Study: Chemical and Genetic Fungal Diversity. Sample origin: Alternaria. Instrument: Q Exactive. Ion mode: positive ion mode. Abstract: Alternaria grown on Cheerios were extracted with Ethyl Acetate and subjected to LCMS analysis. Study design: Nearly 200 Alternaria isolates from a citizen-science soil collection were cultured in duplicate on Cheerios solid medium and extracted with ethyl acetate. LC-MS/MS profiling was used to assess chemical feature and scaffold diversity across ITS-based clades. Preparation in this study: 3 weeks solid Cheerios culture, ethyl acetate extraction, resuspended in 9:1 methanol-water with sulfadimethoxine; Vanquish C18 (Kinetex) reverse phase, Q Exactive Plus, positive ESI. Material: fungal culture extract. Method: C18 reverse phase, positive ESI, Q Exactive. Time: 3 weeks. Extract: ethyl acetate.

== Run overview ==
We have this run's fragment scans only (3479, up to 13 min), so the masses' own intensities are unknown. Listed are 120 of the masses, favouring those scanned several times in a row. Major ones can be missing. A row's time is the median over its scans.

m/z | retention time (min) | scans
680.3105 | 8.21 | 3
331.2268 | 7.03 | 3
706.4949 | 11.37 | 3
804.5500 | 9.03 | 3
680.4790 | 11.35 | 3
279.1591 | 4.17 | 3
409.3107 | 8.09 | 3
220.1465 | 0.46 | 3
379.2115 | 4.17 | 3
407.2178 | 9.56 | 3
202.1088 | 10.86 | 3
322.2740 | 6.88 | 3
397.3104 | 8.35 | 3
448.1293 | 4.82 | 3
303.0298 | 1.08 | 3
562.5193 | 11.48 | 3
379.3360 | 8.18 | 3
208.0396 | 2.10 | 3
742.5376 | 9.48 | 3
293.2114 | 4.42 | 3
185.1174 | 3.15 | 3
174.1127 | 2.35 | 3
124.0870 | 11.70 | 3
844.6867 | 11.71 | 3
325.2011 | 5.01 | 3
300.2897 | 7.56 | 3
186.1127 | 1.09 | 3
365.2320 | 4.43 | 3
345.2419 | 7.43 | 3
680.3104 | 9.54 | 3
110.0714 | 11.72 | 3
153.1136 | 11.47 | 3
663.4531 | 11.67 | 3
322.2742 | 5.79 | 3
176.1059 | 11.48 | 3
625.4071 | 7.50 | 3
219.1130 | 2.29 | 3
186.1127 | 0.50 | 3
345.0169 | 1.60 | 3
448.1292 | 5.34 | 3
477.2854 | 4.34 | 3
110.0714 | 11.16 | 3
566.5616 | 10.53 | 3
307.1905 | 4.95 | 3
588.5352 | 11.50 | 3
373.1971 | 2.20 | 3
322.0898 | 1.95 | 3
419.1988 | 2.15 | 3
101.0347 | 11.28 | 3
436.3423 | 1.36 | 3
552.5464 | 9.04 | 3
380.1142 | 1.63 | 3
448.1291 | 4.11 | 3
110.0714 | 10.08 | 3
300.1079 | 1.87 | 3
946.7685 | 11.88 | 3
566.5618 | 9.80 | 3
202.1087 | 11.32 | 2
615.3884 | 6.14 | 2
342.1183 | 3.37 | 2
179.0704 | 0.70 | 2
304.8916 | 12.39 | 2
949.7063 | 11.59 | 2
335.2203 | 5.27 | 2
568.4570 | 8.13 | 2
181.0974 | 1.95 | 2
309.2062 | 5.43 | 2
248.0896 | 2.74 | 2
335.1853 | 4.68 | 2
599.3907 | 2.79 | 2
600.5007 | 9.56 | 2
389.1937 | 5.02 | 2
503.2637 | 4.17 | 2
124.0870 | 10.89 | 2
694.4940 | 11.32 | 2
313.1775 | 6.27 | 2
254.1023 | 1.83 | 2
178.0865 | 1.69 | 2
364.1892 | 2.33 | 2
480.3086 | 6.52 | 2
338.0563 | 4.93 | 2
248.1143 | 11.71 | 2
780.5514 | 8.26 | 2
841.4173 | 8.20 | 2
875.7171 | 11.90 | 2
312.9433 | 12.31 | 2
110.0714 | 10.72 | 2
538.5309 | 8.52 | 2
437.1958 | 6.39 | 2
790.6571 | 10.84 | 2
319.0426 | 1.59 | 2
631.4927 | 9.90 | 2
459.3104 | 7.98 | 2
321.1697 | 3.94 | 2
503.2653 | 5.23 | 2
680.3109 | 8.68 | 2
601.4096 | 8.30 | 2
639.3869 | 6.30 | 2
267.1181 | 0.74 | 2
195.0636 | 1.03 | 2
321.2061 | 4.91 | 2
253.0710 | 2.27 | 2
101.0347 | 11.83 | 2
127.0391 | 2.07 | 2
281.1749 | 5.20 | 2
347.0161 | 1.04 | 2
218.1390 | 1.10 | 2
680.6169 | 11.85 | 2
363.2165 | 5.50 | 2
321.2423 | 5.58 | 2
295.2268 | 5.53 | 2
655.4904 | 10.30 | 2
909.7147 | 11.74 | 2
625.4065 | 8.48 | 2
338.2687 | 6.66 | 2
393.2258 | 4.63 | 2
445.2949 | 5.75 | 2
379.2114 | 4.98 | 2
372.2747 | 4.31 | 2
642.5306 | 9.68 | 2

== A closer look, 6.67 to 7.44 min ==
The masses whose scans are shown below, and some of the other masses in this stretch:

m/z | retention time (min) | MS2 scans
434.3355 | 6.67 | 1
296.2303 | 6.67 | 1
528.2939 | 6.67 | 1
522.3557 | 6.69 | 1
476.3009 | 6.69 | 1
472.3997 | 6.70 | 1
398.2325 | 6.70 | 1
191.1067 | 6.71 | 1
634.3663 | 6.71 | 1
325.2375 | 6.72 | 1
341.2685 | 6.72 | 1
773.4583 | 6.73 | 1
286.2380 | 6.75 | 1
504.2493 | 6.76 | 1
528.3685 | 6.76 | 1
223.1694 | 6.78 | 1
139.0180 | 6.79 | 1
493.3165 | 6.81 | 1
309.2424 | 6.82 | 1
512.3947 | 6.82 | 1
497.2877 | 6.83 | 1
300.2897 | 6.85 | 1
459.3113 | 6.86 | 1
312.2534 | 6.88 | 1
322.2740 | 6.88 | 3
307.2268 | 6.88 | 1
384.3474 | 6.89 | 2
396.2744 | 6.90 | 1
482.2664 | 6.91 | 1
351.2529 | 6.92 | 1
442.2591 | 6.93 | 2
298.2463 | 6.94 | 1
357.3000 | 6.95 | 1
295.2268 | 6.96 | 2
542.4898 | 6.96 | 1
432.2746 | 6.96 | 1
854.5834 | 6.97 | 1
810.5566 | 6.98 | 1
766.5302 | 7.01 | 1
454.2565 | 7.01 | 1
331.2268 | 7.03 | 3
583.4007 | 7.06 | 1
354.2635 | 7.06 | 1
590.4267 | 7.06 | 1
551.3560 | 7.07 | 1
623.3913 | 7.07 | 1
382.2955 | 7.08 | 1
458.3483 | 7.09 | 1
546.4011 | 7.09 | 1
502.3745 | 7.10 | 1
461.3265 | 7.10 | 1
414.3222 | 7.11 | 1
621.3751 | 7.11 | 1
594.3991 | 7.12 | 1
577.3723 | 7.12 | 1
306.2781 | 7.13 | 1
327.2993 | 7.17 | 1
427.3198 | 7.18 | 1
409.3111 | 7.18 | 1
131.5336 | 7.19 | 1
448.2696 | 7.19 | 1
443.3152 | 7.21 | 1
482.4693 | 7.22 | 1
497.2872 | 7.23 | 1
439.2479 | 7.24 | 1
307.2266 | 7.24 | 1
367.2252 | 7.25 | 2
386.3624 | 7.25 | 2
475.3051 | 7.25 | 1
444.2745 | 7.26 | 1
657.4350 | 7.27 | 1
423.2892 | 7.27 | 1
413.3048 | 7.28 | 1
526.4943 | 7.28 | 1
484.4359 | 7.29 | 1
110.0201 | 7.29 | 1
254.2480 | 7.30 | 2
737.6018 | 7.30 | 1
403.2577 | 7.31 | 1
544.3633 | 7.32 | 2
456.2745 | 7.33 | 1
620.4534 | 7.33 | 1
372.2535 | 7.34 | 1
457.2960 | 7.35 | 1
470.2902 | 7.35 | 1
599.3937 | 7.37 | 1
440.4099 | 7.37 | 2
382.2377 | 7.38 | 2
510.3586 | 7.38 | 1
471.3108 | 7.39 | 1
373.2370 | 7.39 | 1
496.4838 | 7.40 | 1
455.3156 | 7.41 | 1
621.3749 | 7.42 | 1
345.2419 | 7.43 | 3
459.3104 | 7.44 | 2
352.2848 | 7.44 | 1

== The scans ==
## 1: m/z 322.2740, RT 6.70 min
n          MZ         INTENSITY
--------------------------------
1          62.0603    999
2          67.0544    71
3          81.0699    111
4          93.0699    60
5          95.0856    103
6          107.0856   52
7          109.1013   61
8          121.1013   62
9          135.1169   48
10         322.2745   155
A weak lead: NAE 18:3, C20H35NO2, [M+H]+.
Assigned peaks:
62.0603 = C2H8NO+
67.0544 = C5H7+
81.0699 = C6H9+
93.0699 = C7H9+
95.0856 = C7H11+
107.0856 = C8H11+
109.1013 = C8H13+
135.1169 = C10H15+
322.2745 = C20H36NO2+ precursor

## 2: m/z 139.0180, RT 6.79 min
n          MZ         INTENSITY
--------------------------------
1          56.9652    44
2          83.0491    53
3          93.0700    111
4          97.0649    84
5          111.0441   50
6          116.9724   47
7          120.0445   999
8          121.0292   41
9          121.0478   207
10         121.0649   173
Likely calcium adduct ion: CaC4H7N2O+. This scan alone may not settle the call.

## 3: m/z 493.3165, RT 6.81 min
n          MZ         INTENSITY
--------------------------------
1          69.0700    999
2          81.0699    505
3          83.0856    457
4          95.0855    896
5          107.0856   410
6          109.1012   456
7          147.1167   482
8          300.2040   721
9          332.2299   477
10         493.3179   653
Ion C28H45O7+, likely [M+H]+ of C28H44O7; structure open.
Assigned peaks:
69.0700 = C5H9+
81.0699 = C6H9+
83.0856 = C6H11+
95.0855 = C7H11+
107.0856 = C8H11+
109.1012 = C8H13+
147.1167 = C11H15+
493.3179 = C28H45O7+ precursor

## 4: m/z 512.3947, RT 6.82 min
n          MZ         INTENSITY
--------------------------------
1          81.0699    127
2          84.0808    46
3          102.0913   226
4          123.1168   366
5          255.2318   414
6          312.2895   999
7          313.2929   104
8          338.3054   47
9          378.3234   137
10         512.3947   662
Ion C29H54NO6+, likely [M+H]+ of C29H53NO6; structure open.
Assigned peaks:
81.0699 = C6H9+
84.0808 = C5H10N+
102.0913 = C5H12NO+
123.1168 = C9H15+
255.2318 = C16H31O2+
312.2895 = C19H38NO2+
338.3054 = C21H40NO2+
512.3947 = C29H54NO6+ precursor
Possible structures for C29H53NO6 [M+H]+ (probability):
CCCCCCCCCCCCCC(=O)OCCN1C(C)(C)CC(OC(=O)CCC(=O)O)CC1(C)C (in silico) 17%
something else 83%

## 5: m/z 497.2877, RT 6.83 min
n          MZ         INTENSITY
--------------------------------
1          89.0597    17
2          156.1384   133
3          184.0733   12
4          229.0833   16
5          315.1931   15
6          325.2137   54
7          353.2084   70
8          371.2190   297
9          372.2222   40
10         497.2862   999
Ion C28H42NaO6+, likely [M+Na]+ of C28H42O6; structure open.
Assigned peaks:
229.0833 = C12H14NaO3+
315.1931 = C18H28NaO3+
325.2137 = C20H30NaO2+
353.2084 = C21H30NaO3+
371.2190 = C21H32NaO4+
497.2862 = C28H42NaO6+ precursor

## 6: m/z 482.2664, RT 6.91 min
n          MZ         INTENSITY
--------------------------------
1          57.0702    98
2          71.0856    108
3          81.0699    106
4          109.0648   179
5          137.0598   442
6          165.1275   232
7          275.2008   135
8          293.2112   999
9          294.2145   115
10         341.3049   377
Ion C27H36N3O5+, likely [M+H]+ of C27H35N3O5; structure open. This scan alone may not settle the call.
Assigned peaks:
57.0702 = C4H9+
71.0856 = C5H11+
81.0699 = C6H9+
109.0648 = C7H9O+
137.0598 = C8H9O2+
165.1275 = C11H17O+
275.2008 = C18H27O2+
293.2112 = C18H29O3+

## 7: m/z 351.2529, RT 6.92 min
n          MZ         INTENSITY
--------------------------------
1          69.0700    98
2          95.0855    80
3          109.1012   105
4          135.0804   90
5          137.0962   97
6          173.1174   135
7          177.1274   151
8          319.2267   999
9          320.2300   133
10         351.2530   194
Ion C21H35O4+, likely [M+H]+ of C21H34O4; structure open.
Assigned peaks:
69.0700 = C5H9+
95.0855 = C7H11+
109.1012 = C8H13+
135.0804 = C9H11O+
137.0962 = C9H13O+
173.1174 = C9H17O3+
177.1274 = C12H17O+
319.2267 = C20H31O3+
351.2530 = C21H35O4+ precursor

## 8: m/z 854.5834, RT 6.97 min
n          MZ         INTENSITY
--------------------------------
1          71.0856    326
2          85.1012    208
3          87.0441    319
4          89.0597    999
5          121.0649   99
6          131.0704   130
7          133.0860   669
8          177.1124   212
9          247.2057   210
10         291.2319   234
Tentatively CCCCCCCCCc1ccc(OCCOCCOCCOCCOCCOCCOCCOCCOCCOCCOCCOCCOCCOCCO)cc1 or a related isomer (C43H80O15, [M+NH4]+).
Assigned peaks:
71.0856 = C5H11+
85.1012 = C6H13+
87.0441 = C4H7O2+
89.0597 = C4H9O2+
121.0649 = C8H9O+
131.0704 = C6H11O3+
133.0860 = C6H13O3+
177.1124 = C8H17O4+
247.2057 = C17H27O+
291.2319 = C19H31O2+
Possible structures for C43H80O15 [M+NH4]+ (probability):
CCCCCCCCCc1ccc(OCCOCCOCCOCCOCCOCCOCCOCCOCCOCCOCCOCCOCCOCCO)cc1 33%
CCC(C)CCC(CC)c1ccc(OCCOCCOCCOCCOCCOCCOCCOCCOCCOCCOCCOCCOCCOCCO)cc1 6%
CCCCCCC(C)(C)c1ccc(OCCOCCOCCOCCOCCOCCOCCOCCOCCOCCOCCOCCOCCOCCO)cc1 4%
something else 57%

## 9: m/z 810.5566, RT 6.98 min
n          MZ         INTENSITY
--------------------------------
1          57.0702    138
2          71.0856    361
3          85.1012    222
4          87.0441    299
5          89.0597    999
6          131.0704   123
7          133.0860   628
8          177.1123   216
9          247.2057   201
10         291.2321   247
Tentatively CCCCCCCCCc1ccc(OCCOCCOCCOCCOCCOCCOCCOCCOCCOCCOCCOCCOCCO)cc1 or a related isomer (C41H76O14, [M+NH4]+).
Assigned peaks:
57.0702 = C4H9+
71.0856 = C5H11+
85.1012 = C6H13+
87.0441 = C4H7O2+
89.0597 = C4H9O2+
131.0704 = C6H11O3+
133.0860 = C6H13O3+
177.1123 = C8H17O4+
247.2057 = C17H27O+
291.2321 = C19H31O2+
Possible structures for C41H76O14 [M+NH4]+ (probability):
CCCCCCCCCc1ccc(OCCOCCOCCOCCOCCOCCOCCOCCOCCOCCOCCOCCOCCO)cc1 23%
CCCCCCC(C)(C)c1ccc(OCCOCCOCCOCCOCCOCCOCCOCCOCCOCCOCCOCCOCCO)cc1 5%
CCC(C)CCC(CC)c1ccc(OCCOCCOCCOCCOCCOCCOCCOCCOCCOCCOCCOCCOCCO)cc1 5%
CCCCCC(C)(CC)c1ccc(OCCOCCOCCOCCOCCOCCOCCOCCOCCOCCOCCOCCOCCO)cc1 3%
something else 64%

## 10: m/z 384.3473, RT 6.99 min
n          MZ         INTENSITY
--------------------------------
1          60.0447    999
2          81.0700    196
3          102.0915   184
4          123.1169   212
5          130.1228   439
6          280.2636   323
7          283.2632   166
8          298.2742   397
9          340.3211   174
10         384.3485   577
A weak lead: Cer 23:1;O2, C23H45NO3, [M+H]+.
Assigned peaks:
60.0447 = C2H6NO+
81.0700 = C6H9+
102.0915 = C5H12NO+
123.1169 = C9H15+
130.1228 = C7H16NO+
280.2636 = C18H34NO+
283.2632 = C18H35O2+
298.2742 = C18H36NO2+
340.3211 = C21H42NO2+
384.3485 = C23H46NO3+ precursor

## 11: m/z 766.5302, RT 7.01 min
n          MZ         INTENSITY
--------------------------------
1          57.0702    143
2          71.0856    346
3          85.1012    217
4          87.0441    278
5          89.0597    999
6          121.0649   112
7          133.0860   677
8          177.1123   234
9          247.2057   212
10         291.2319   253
Tentatively CCCCCCCCCc1ccc(OCCOCCOCCOCCOCCOCCOCCOCCOCCOCCOCCOCCO)cc1 or a related isomer (C39H72O13, [M+NH4]+).
Assigned peaks:
57.0702 = C4H9+
71.0856 = C5H11+
85.1012 = C6H13+
87.0441 = C4H7O2+
89.0597 = C4H9O2+
121.0649 = C8H9O+
133.0860 = C6H13O3+
177.1123 = C8H17O4+
247.2057 = C17H27O+
291.2319 = C19H31O2+
Possible structures for C39H72O13 [M+NH4]+ (probability):
CCCCCCCCCc1ccc(OCCOCCOCCOCCOCCOCCOCCOCCOCCOCCOCCOCCO)cc1 33%
CCCCCCC(C)(C)c1ccc(OCCOCCOCCOCCOCCOCCOCCOCCOCCOCCOCCOCCO)cc1 4%
something else 63%

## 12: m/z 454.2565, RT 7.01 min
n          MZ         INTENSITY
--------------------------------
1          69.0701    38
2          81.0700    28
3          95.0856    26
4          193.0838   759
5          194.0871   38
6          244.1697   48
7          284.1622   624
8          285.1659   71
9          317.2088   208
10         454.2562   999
Tentative composition C25H37NNaO5+. This scan alone may not settle the call.
Assigned peaks:
69.0701 = C5H9+
193.0838 = C9H14NaO3+
244.1697 = C16H22NO+
284.1622 = C16H23NNaO2+
317.2088 = C18H30NaO3+
454.2562 = C25H37NNaO5+ precursor

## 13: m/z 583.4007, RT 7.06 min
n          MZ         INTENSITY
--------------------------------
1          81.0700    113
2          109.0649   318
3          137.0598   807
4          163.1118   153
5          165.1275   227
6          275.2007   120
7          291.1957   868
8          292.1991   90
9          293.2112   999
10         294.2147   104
Ion formula C36H55O6+; adduct and structure open.
Assigned peaks:
81.0700 = C6H9+
109.0649 = C7H9O+
137.0598 = C8H9O2+
163.1118 = C11H15O+
165.1275 = C11H17O+
275.2007 = C18H27O2+
291.1957 = C18H27O3+
293.2112 = C18H29O3+

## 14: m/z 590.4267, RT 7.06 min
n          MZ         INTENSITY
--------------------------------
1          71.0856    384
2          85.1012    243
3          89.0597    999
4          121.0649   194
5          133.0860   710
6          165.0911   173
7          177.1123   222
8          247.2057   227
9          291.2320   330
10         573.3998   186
Tentatively CCCCCCCCCc1ccc(OCCOCCOCCOCCOCCOCCOCCOCCO)cc1 or a related isomer (C31H56O9, [M+NH4]+).
Assigned peaks:
71.0856 = C5H11+
85.1012 = C6H13+
121.0649 = C8H9O+
165.0911 = C10H13O2+
247.2057 = C17H27O+
291.2320 = C19H31O2+
573.3998 = C31H57O9+
Possible structures for C31H56O9 [M+NH4]+ (probability):
CCCCCCCCCc1ccc(OCCOCCOCCOCCOCCOCCOCCOCCO)cc1 30%
CCCCCCC(C)(C)c1ccc(OCCOCCOCCOCCOCCOCCOCCOCCO)cc1 20%
something else 50%

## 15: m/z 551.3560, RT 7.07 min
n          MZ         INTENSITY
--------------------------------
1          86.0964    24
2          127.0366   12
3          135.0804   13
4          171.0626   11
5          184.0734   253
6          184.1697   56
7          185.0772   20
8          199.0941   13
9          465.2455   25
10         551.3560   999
Small ions: 135.0804 C9H11O+, 86.0964 C5H12N+. Formula: undetermined. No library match.

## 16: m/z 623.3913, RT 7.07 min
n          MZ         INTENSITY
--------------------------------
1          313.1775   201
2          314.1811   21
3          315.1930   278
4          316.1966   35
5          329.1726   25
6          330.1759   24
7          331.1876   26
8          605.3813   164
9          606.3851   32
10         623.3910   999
Tentative composition C36H56NaO7+. Another ion of the same compound would help confirm this.
Assigned peaks:
313.1775 = C18H26NaO3+
315.1930 = C18H28NaO3+
329.1726 = C18H26NaO4+
331.1876 = C18H28NaO4+
605.3813 = C36H54NaO6+
623.3910 = C36H56NaO7+ precursor

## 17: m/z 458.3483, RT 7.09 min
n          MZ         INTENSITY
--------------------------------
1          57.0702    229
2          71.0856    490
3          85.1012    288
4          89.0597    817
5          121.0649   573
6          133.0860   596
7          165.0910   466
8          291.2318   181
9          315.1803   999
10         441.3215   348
Ion C25H48NO6+, likely [M+NH4]+ of C25H44O6; structure open.
Assigned peaks:
57.0702 = C4H9+
71.0856 = C5H11+
85.1012 = C6H13+
121.0649 = C8H9O+
165.0910 = C10H13O2+
315.1803 = C16H27O6+
441.3215 = C25H45O6+
Possible structures for C25H44O6 [M+NH4]+ (probability):
CCCCCCC(C)(C)c1ccc(OCCOCCOCCOCCOCCO)cc1 28%
CCCCCCCCCc1ccc(OCCOCCOCCOCCOCCO)cc1 14%
something else 58%

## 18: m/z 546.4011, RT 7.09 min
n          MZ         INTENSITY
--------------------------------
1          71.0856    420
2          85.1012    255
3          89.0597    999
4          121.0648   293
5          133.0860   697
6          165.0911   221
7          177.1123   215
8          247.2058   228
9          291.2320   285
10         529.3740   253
Tentatively CCCCCCCCCc1ccc(OCCOCCOCCOCCOCCOCCOCCO)cc1 or a related isomer (C29H52O8, [M+NH4]+).
Assigned peaks:
71.0856 = C5H11+
85.1012 = C6H13+
121.0648 = C8H9O+
165.0911 = C10H13O2+
247.2058 = C17H27O+
291.2320 = C19H31O2+
529.3740 = C29H53O8+
Possible structures for C29H52O8 [M+NH4]+ (probability):
CCCCCCCCCc1ccc(OCCOCCOCCOCCOCCOCCOCCO)cc1 22%
CCCCCCC(C)(C)c1ccc(OCCOCCOCCOCCOCCOCCOCCO)cc1 18%
something else 60%

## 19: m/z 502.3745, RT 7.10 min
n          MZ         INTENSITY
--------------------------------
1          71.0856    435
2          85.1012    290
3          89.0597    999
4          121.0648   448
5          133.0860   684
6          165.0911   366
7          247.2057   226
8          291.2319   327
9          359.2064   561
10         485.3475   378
Ion C27H52NO7+, likely [M+NH4]+ of C27H48O7; structure open. Class: Benzene and substituted derivatives.
Assigned peaks:
71.0856 = C5H11+
85.1012 = C6H13+
121.0648 = C8H9O+
165.0911 = C10H13O2+
247.2057 = C17H27O+
359.2064 = C18H31O7+
485.3475 = C27H49O7+
Possible structures for C27H48O7 [M+NH4]+ (probability):
CCCCCCC(C)(C)c1ccc(OCCOCCOCCOCCOCCOCCO)cc1 21%
CCCCCCCCCc1ccc(OCCOCCOCCOCCOCCOCCO)cc1 14%
something else 65%

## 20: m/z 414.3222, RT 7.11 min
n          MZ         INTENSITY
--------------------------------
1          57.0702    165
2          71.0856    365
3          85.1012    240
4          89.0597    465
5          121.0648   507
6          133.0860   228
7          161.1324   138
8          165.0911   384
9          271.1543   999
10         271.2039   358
Tentatively nonoxynol 4, CCCCCCCCCc1ccc(OCCOCCOCCOCCO)cc1 or a related isomer (C23H40O5, [M+NH4]+).
Assigned peaks:
57.0702 = C4H9+
71.0856 = C5H11+
85.1012 = C6H13+
121.0648 = C8H9O+
161.1324 = C12H17+
165.0911 = C10H13O2+
271.1543 = C14H23O5+

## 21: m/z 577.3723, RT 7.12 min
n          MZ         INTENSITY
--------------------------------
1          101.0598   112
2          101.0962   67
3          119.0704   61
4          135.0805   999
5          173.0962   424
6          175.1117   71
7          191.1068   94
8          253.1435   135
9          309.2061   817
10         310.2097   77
Tentative composition C33H53O8+.
Assigned peaks:
101.0598 = C5H9O2+
101.0962 = C6H13O+
119.0704 = C5H11O3+
135.0805 = C9H11O+
173.0962 = C12H13O+
175.1117 = C12H15O+
191.1068 = C12H15O2+
253.1435 = C14H21O4+
309.2061 = C18H29O4+

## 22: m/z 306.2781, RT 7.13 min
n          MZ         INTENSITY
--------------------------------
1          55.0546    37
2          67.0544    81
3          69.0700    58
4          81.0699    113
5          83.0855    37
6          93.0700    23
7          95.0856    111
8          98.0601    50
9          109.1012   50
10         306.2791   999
Tentative composition C20H36NO+.
Assigned peaks:
55.0546 = C4H7+
67.0544 = C5H7+
69.0700 = C5H9+
81.0699 = C6H9+
83.0855 = C6H11+
93.0700 = C7H9+
95.0856 = C7H11+
98.0601 = C5H8NO+
109.1012 = C8H13+
306.2791 = C20H36NO+ precursor

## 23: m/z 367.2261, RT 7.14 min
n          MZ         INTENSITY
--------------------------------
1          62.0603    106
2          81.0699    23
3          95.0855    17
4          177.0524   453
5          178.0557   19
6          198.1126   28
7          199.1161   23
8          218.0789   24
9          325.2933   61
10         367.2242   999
Tentative composition C22H32NaO3+.
Assigned peaks:
81.0699 = C6H9+
177.0524 = C8H10NaO3+
367.2242 = C22H32NaO3+ precursor
Possible structures for C22H32O3 [M+Na]+ (probability):
Tricycloalternarene 4a, COC1CCC(=O)C2=C1OC1(C)CC=C(C(C)CCC=C(C)C)C1C2 18%
Tricycloalternarene 4b, COC1CCC2=C(CC3C(C(C)CCC=C(C)C)=CCC3(C)O2)C1=O 16%
something else 66%

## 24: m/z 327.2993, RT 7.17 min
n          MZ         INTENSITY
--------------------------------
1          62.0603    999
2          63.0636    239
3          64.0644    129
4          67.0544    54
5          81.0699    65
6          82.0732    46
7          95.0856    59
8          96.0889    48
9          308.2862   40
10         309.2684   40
Small ions: 95.0856 C7H11+, 81.0699 C6H9+, 67.0544 C5H7+, 62.0603 C2H8NO+. Formula: undetermined. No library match.

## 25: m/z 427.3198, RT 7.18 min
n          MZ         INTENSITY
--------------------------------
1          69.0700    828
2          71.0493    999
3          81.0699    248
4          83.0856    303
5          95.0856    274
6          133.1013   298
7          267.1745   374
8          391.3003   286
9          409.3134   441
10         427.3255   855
Small ions: 133.1013 C10H13+, 95.0856 C7H11+, 83.0856 C6H11+, 81.0699 C6H9+, 71.0493 C4H7O+, 69.0700 C5H9+. Formula: undetermined. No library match.

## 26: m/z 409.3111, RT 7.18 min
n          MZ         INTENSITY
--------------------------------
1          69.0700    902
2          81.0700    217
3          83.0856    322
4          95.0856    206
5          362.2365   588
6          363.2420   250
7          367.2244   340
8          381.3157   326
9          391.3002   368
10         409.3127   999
Tentative composition C28H41O2+.
Assigned peaks:
69.0700 = C5H9+
81.0700 = C6H9+
83.0856 = C6H11+
95.0856 = C7H11+
381.3157 = C27H41O+
391.3002 = C28H39O+
409.3127 = C28H41O2+ precursor

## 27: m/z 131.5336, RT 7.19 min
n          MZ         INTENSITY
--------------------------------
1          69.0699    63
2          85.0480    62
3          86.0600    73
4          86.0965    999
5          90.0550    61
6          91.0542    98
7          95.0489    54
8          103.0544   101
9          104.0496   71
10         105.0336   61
Formula: undetermined. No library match.

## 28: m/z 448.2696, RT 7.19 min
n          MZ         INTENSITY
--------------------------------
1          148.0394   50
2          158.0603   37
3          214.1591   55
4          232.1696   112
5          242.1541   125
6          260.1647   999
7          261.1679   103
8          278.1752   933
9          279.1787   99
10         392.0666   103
Tentative formulas, best first: C25H38NO6+, score 0.59. Under C25H38NO6+: assigned product ions: 278.1752 C16H24NO3+, 260.1647 C16H22NO2+, 242.1541 C16H20NO+, 232.1696 C15H22NO+, 214.1591 C15H20N+, 148.0394 C8H6NO2+. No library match.

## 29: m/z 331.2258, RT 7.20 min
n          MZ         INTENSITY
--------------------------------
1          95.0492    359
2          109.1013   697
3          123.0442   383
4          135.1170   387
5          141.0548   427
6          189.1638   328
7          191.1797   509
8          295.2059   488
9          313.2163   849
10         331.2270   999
Ion C21H31O3+, likely [M+H]+ of C21H30O3; structure open.
Assigned peaks:
95.0492 = C6H7O+
109.1013 = C8H13+
123.0442 = C7H7O2+
135.1170 = C10H15+
141.0548 = C7H9O3+
189.1638 = C14H21+
191.1797 = C14H23+
295.2059 = C21H27O+
313.2163 = C21H29O2+
331.2270 = C21H31O3+ precursor

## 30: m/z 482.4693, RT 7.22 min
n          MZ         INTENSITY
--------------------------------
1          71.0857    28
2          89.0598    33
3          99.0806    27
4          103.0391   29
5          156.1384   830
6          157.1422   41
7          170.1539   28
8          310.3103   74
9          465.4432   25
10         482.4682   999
Tentative composition C29H60N3O2+.
Assigned peaks:
156.1384 = C9H18NO+
310.3103 = C20H40NO+
482.4682 = C29H60N3O2+ precursor

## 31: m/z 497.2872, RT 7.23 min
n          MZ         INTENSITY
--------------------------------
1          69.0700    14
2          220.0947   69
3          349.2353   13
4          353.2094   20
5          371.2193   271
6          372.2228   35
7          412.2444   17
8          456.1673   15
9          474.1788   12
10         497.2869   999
Tentative composition C28H42NaO6+.
Assigned peaks:
69.0700 = C5H9+
349.2353 = C19H34NaO4+
353.2094 = C21H30NaO3+
371.2193 = C21H32NaO4+
497.2869 = C28H42NaO6+ precursor

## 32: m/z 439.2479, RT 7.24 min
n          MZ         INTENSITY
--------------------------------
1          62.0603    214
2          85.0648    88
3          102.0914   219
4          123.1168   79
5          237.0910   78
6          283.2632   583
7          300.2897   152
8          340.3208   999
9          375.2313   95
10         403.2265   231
Ion formula C27H35O5+; adduct and structure open. This scan alone may not settle the call. Some main peaks are unassigned, so the spectrum may be mixed.

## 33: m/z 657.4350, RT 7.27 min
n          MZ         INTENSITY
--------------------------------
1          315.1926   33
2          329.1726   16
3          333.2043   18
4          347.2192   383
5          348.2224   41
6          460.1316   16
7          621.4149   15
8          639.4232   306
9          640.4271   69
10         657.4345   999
Ion C37H62NaO8+, likely [M+Na]+ of C37H62O8; structure open.
Assigned peaks:
315.1926 = C18H28NaO3+
329.1726 = C18H26NaO4+
333.2043 = C18H30NaO4+
347.2192 = C19H32NaO4+
639.4232 = C37H60NaO7+
657.4345 = C37H62NaO8+ precursor

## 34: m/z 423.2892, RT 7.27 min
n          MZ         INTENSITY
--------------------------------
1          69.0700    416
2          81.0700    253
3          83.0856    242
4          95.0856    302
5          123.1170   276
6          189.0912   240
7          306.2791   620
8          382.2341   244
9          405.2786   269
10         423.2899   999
Ion formula C28H39O3+; adduct and structure open.
Assigned peaks:
69.0700 = C5H9+
81.0700 = C6H9+
83.0856 = C6H11+
95.0856 = C7H11+
123.1170 = C9H15+
189.0912 = C12H13O2+
405.2786 = C28H37O2+
423.2899 = C28H39O3+ precursor

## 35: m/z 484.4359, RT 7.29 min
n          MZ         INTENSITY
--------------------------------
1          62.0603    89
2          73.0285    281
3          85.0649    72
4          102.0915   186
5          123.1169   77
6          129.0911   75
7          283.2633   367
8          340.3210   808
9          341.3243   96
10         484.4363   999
Tentative composition C29H58NO4+.
Assigned peaks:
62.0603 = C2H8NO+
73.0285 = C3H5O2+
85.0649 = C5H9O+
102.0915 = C5H12NO+
123.1169 = C9H15+
129.0911 = C7H13O2+
283.2633 = C18H35O2+
340.3210 = C21H42NO2+
484.4363 = C29H58NO4+ precursor

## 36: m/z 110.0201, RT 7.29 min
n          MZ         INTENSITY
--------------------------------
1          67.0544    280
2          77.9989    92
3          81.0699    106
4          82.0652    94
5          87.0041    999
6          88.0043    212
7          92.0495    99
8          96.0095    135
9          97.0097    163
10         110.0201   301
Likely inorganic or metal-containing ion. This scan alone may not settle the call.

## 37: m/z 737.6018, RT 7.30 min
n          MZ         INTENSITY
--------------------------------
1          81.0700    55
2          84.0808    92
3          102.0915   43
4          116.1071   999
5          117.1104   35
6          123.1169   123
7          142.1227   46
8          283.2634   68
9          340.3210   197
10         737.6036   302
Small ions: 123.1169 C9H15+, 116.1071 C6H14NO+, 84.0808 C5H10N+, 81.0700 C6H9+. Tentative formulas, best first: C43H81N2O7+, score 0.13. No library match.

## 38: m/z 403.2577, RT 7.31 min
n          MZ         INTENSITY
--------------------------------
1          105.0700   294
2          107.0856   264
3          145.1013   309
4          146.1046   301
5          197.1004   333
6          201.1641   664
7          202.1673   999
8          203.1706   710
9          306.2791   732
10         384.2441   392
Small ions: 145.1013 C11H13+, 107.0856 C8H11+, 105.0700 C8H9+. Formula: undetermined. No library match.

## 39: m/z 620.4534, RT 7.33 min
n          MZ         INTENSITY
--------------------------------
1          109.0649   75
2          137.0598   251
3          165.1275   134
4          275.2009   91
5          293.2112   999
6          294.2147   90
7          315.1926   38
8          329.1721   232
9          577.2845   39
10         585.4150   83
Ion C36H62NO7+, likely [M+NH4]+ of C36H58O7; structure open.
Assigned peaks:
109.0649 = C7H9O+
137.0598 = C8H9O2+
165.1275 = C11H17O+
275.2009 = C18H27O2+
293.2112 = C18H29O3+
585.4150 = C36H57O6+

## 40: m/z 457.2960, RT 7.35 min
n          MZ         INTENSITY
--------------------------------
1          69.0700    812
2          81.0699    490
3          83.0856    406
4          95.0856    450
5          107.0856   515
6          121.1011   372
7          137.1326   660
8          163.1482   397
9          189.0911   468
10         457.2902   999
Tentative formulas, best first: C28H41O5+, score 0.88. Under C28H41O5+: assigned product ions: 189.0911 C12H13O2+, 163.1482 C12H19+, 137.1326 C10H17+, 107.0856 C8H11+, 95.0856 C7H11+, 83.0856 C6H11+, 81.0699 C6H9+, 69.0700 C5H9+. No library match.

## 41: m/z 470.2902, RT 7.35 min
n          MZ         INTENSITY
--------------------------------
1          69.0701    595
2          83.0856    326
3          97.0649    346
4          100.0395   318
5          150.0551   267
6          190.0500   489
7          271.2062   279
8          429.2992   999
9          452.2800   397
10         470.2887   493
Ion formula C28H40NO5+; adduct and structure open. This scan alone may not settle the call.
Assigned peaks:
69.0701 = C5H9+
83.0856 = C6H11+
97.0649 = C6H9O+
100.0395 = C4H6NO2+
150.0551 = C8H8NO2+
190.0500 = C10H8NO3+
271.2062 = C19H27O+
452.2800 = C28H38NO4+
470.2887 = C28H40NO5+ precursor

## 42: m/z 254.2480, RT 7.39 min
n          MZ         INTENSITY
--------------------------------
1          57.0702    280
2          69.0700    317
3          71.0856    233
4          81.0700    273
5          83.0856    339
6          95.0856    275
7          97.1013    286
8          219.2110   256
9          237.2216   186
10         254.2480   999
Ion C16H32NO+, likely [M+H]+ of C16H31NO; structure open.
Assigned peaks:
57.0702 = C4H9+
69.0700 = C5H9+
71.0856 = C5H11+
81.0700 = C6H9+
83.0856 = C6H11+
95.0856 = C7H11+
97.1013 = C7H13+
219.2110 = C16H27+
237.2216 = C16H29O+
254.2480 = C16H32NO+ precursor

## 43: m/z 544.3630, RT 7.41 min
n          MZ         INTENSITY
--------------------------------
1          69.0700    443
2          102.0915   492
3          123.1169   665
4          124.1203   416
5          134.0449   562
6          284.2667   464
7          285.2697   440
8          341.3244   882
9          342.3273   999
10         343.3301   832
Ion C32H50NO6+, likely [M+H]+ of C32H49NO6; structure open. This scan alone may not settle the call.
Assigned peaks:
69.0700 = C5H9+
102.0915 = C5H12NO+
123.1169 = C9H15+
134.0449 = C4H8NO4+
342.3273 = C25H42+•

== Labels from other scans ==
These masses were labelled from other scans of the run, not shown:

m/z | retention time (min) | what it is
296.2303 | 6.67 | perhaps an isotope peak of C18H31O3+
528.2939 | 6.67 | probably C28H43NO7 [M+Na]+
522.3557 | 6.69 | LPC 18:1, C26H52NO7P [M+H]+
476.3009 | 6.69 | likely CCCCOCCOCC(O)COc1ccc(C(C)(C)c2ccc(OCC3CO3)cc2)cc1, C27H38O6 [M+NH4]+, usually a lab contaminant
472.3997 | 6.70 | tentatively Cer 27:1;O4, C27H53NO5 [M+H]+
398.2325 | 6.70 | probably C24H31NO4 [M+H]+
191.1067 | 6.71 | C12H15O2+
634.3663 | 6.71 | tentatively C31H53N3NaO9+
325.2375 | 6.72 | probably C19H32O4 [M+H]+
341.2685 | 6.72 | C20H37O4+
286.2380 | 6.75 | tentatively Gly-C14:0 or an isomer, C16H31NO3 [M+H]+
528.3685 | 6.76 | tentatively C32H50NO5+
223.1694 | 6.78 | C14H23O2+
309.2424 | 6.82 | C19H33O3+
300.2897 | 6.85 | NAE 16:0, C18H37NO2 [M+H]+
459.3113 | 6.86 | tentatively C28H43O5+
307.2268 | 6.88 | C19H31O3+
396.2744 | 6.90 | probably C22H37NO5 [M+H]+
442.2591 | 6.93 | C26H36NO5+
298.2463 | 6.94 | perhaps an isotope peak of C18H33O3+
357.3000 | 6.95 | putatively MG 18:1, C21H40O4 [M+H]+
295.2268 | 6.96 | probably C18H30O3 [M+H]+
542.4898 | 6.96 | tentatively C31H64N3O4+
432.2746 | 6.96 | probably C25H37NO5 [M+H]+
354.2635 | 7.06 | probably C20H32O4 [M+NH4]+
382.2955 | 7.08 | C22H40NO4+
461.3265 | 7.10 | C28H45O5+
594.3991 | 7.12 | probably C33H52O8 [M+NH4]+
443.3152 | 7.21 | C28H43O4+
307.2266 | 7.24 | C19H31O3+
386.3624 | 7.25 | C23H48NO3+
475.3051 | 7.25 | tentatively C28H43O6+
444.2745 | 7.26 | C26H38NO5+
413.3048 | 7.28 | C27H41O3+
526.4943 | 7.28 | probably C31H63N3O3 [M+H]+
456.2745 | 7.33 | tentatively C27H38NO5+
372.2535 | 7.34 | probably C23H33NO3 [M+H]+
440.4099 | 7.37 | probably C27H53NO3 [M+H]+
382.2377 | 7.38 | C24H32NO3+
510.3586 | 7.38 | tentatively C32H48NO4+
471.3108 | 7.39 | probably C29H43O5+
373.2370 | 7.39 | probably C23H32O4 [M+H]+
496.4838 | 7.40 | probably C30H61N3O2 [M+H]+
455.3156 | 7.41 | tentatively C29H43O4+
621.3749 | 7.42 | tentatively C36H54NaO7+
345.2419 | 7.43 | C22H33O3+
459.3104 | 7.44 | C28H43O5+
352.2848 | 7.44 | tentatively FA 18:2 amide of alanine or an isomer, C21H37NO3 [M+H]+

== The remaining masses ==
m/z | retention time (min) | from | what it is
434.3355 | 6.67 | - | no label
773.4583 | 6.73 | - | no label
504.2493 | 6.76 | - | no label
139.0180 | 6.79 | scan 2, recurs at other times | probably a calcium adduct ion (perhaps background, or a peak's tail)
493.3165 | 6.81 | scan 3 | probably C28H44O7 [M+H]+
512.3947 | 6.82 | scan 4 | probably C29H53NO6 [M+H]+
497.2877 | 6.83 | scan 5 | probably C28H42O6 [M+Na]+
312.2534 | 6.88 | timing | probably [M+NH4]+ of the molecule that gives 295.2268 (C18H30O3)
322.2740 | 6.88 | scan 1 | tentatively NAE 18:3, C20H35NO2 [M+H]+
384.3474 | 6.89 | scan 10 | tentatively Cer 23:1;O2, C23H45NO3 [M+H]+
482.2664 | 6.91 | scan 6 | probably C27H35N3O5 [M+H]+
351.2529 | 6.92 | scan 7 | probably C21H34O4 [M+H]+
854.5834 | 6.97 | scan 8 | tentatively CCCCCCCCCc1ccc(OCCOCCOCCOCCOCCOCCOCCOCCOCCOCCOCCOCCOCCOCCO)cc1 or an isomer, C43H80O15 [M+NH4]+, usually a lab contaminant
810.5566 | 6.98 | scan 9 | tentatively CCCCCCCCCc1ccc(OCCOCCOCCOCCOCCOCCOCCOCCOCCOCCOCCOCCOCCO)cc1 or an isomer, C41H76O14 [M+NH4]+, usually a lab contaminant
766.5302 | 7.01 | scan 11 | tentatively CCCCCCCCCc1ccc(OCCOCCOCCOCCOCCOCCOCCOCCOCCOCCOCCOCCO)cc1 or an isomer, C39H72O13 [M+NH4]+, usually a lab contaminant
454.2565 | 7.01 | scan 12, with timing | probably [M+Na]+ of the molecule that gives 432.2746 (C25H37NO5)
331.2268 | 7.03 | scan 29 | probably C21H30O3 [M+H]+
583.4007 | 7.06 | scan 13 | C36H55O6+
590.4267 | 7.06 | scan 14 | tentatively CCCCCCCCCc1ccc(OCCOCCOCCOCCOCCOCCOCCOCCO)cc1 or an isomer, C31H56O9 [M+NH4]+, usually a lab contaminant
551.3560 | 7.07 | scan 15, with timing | probably [M+Na]+ of the molecule that gives 546.4011 (tentatively CCCCCCCCCc1ccc(OCCOCCOCCOCCOCCOCCOCCO)cc1 or an isomer), usually a lab contaminant
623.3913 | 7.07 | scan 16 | tentatively C36H56NaO7+
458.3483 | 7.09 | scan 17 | probably C25H44O6 [M+NH4]+, in a PEG-type series, so probably a contaminant
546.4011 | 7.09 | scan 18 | tentatively CCCCCCCCCc1ccc(OCCOCCOCCOCCOCCOCCOCCO)cc1 or an isomer, C29H52O8 [M+NH4]+, usually a lab contaminant
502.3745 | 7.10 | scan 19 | probably C27H48O7 [M+NH4]+, in a PEG-type series, so probably a contaminant
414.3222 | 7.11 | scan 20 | tentatively nonoxynol 4 or an isomer, C23H40O5 [M+NH4]+, usually a lab contaminant
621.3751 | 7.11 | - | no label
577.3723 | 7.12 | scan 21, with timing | probably [M+H]+ of the molecule that gives 594.3991 (C33H52O8)
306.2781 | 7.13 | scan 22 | tentatively C20H36NO+
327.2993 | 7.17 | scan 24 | no label
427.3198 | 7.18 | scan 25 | no label
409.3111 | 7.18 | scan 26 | tentatively C28H41O2+
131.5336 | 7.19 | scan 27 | no label
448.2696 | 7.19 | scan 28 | no label
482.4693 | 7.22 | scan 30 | tentatively C29H60N3O2+
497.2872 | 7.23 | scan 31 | tentatively C28H42NaO6+
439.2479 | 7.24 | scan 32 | probably C27H35O5+ (the spectrum may be mixed)
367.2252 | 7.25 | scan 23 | tentatively C22H32NaO3+
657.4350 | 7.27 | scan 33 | probably C37H62O8 [M+Na]+
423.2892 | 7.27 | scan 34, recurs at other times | C28H39O3+ (perhaps background, or a peak's tail)
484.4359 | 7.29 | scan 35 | tentatively C29H58NO4+
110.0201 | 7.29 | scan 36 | probably an inorganic or metal-containing ion
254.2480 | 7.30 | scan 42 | probably C16H31NO [M+H]+
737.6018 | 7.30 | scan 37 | no label
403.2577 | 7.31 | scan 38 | no label
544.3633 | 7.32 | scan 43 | probably C32H49NO6 [M+H]+
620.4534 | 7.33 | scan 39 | probably C36H58O7 [M+NH4]+
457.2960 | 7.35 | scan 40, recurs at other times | no label (perhaps background, or a peak's tail)
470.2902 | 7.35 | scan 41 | probably C28H40NO5+
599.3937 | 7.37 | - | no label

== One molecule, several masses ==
- At 6.96 min, 2 masses probably come from one molecule, C18H30O3: 295.2268 [M+H]+ and 312.2534 [M+NH4]+.
- At 6.96 min, 2 masses probably come from one molecule, C25H37NO5: 432.2746 [M+H]+ and 454.2565 [M+Na]+.
- At 7.09 min, 2 masses probably come from one molecule, tentatively CCCCCCCCCc1ccc(OCCOCCOCCOCCOCCOCCOCCO)cc1 or an isomer (C29H52O8), usually a lab contaminant: 546.4011 [M+NH4]+ and 551.3560 [M+Na]+.
- At 7.12 min, 2 masses probably come from one molecule, C33H52O8: 594.3991 [M+NH4]+ and 577.3723 [M+H]+.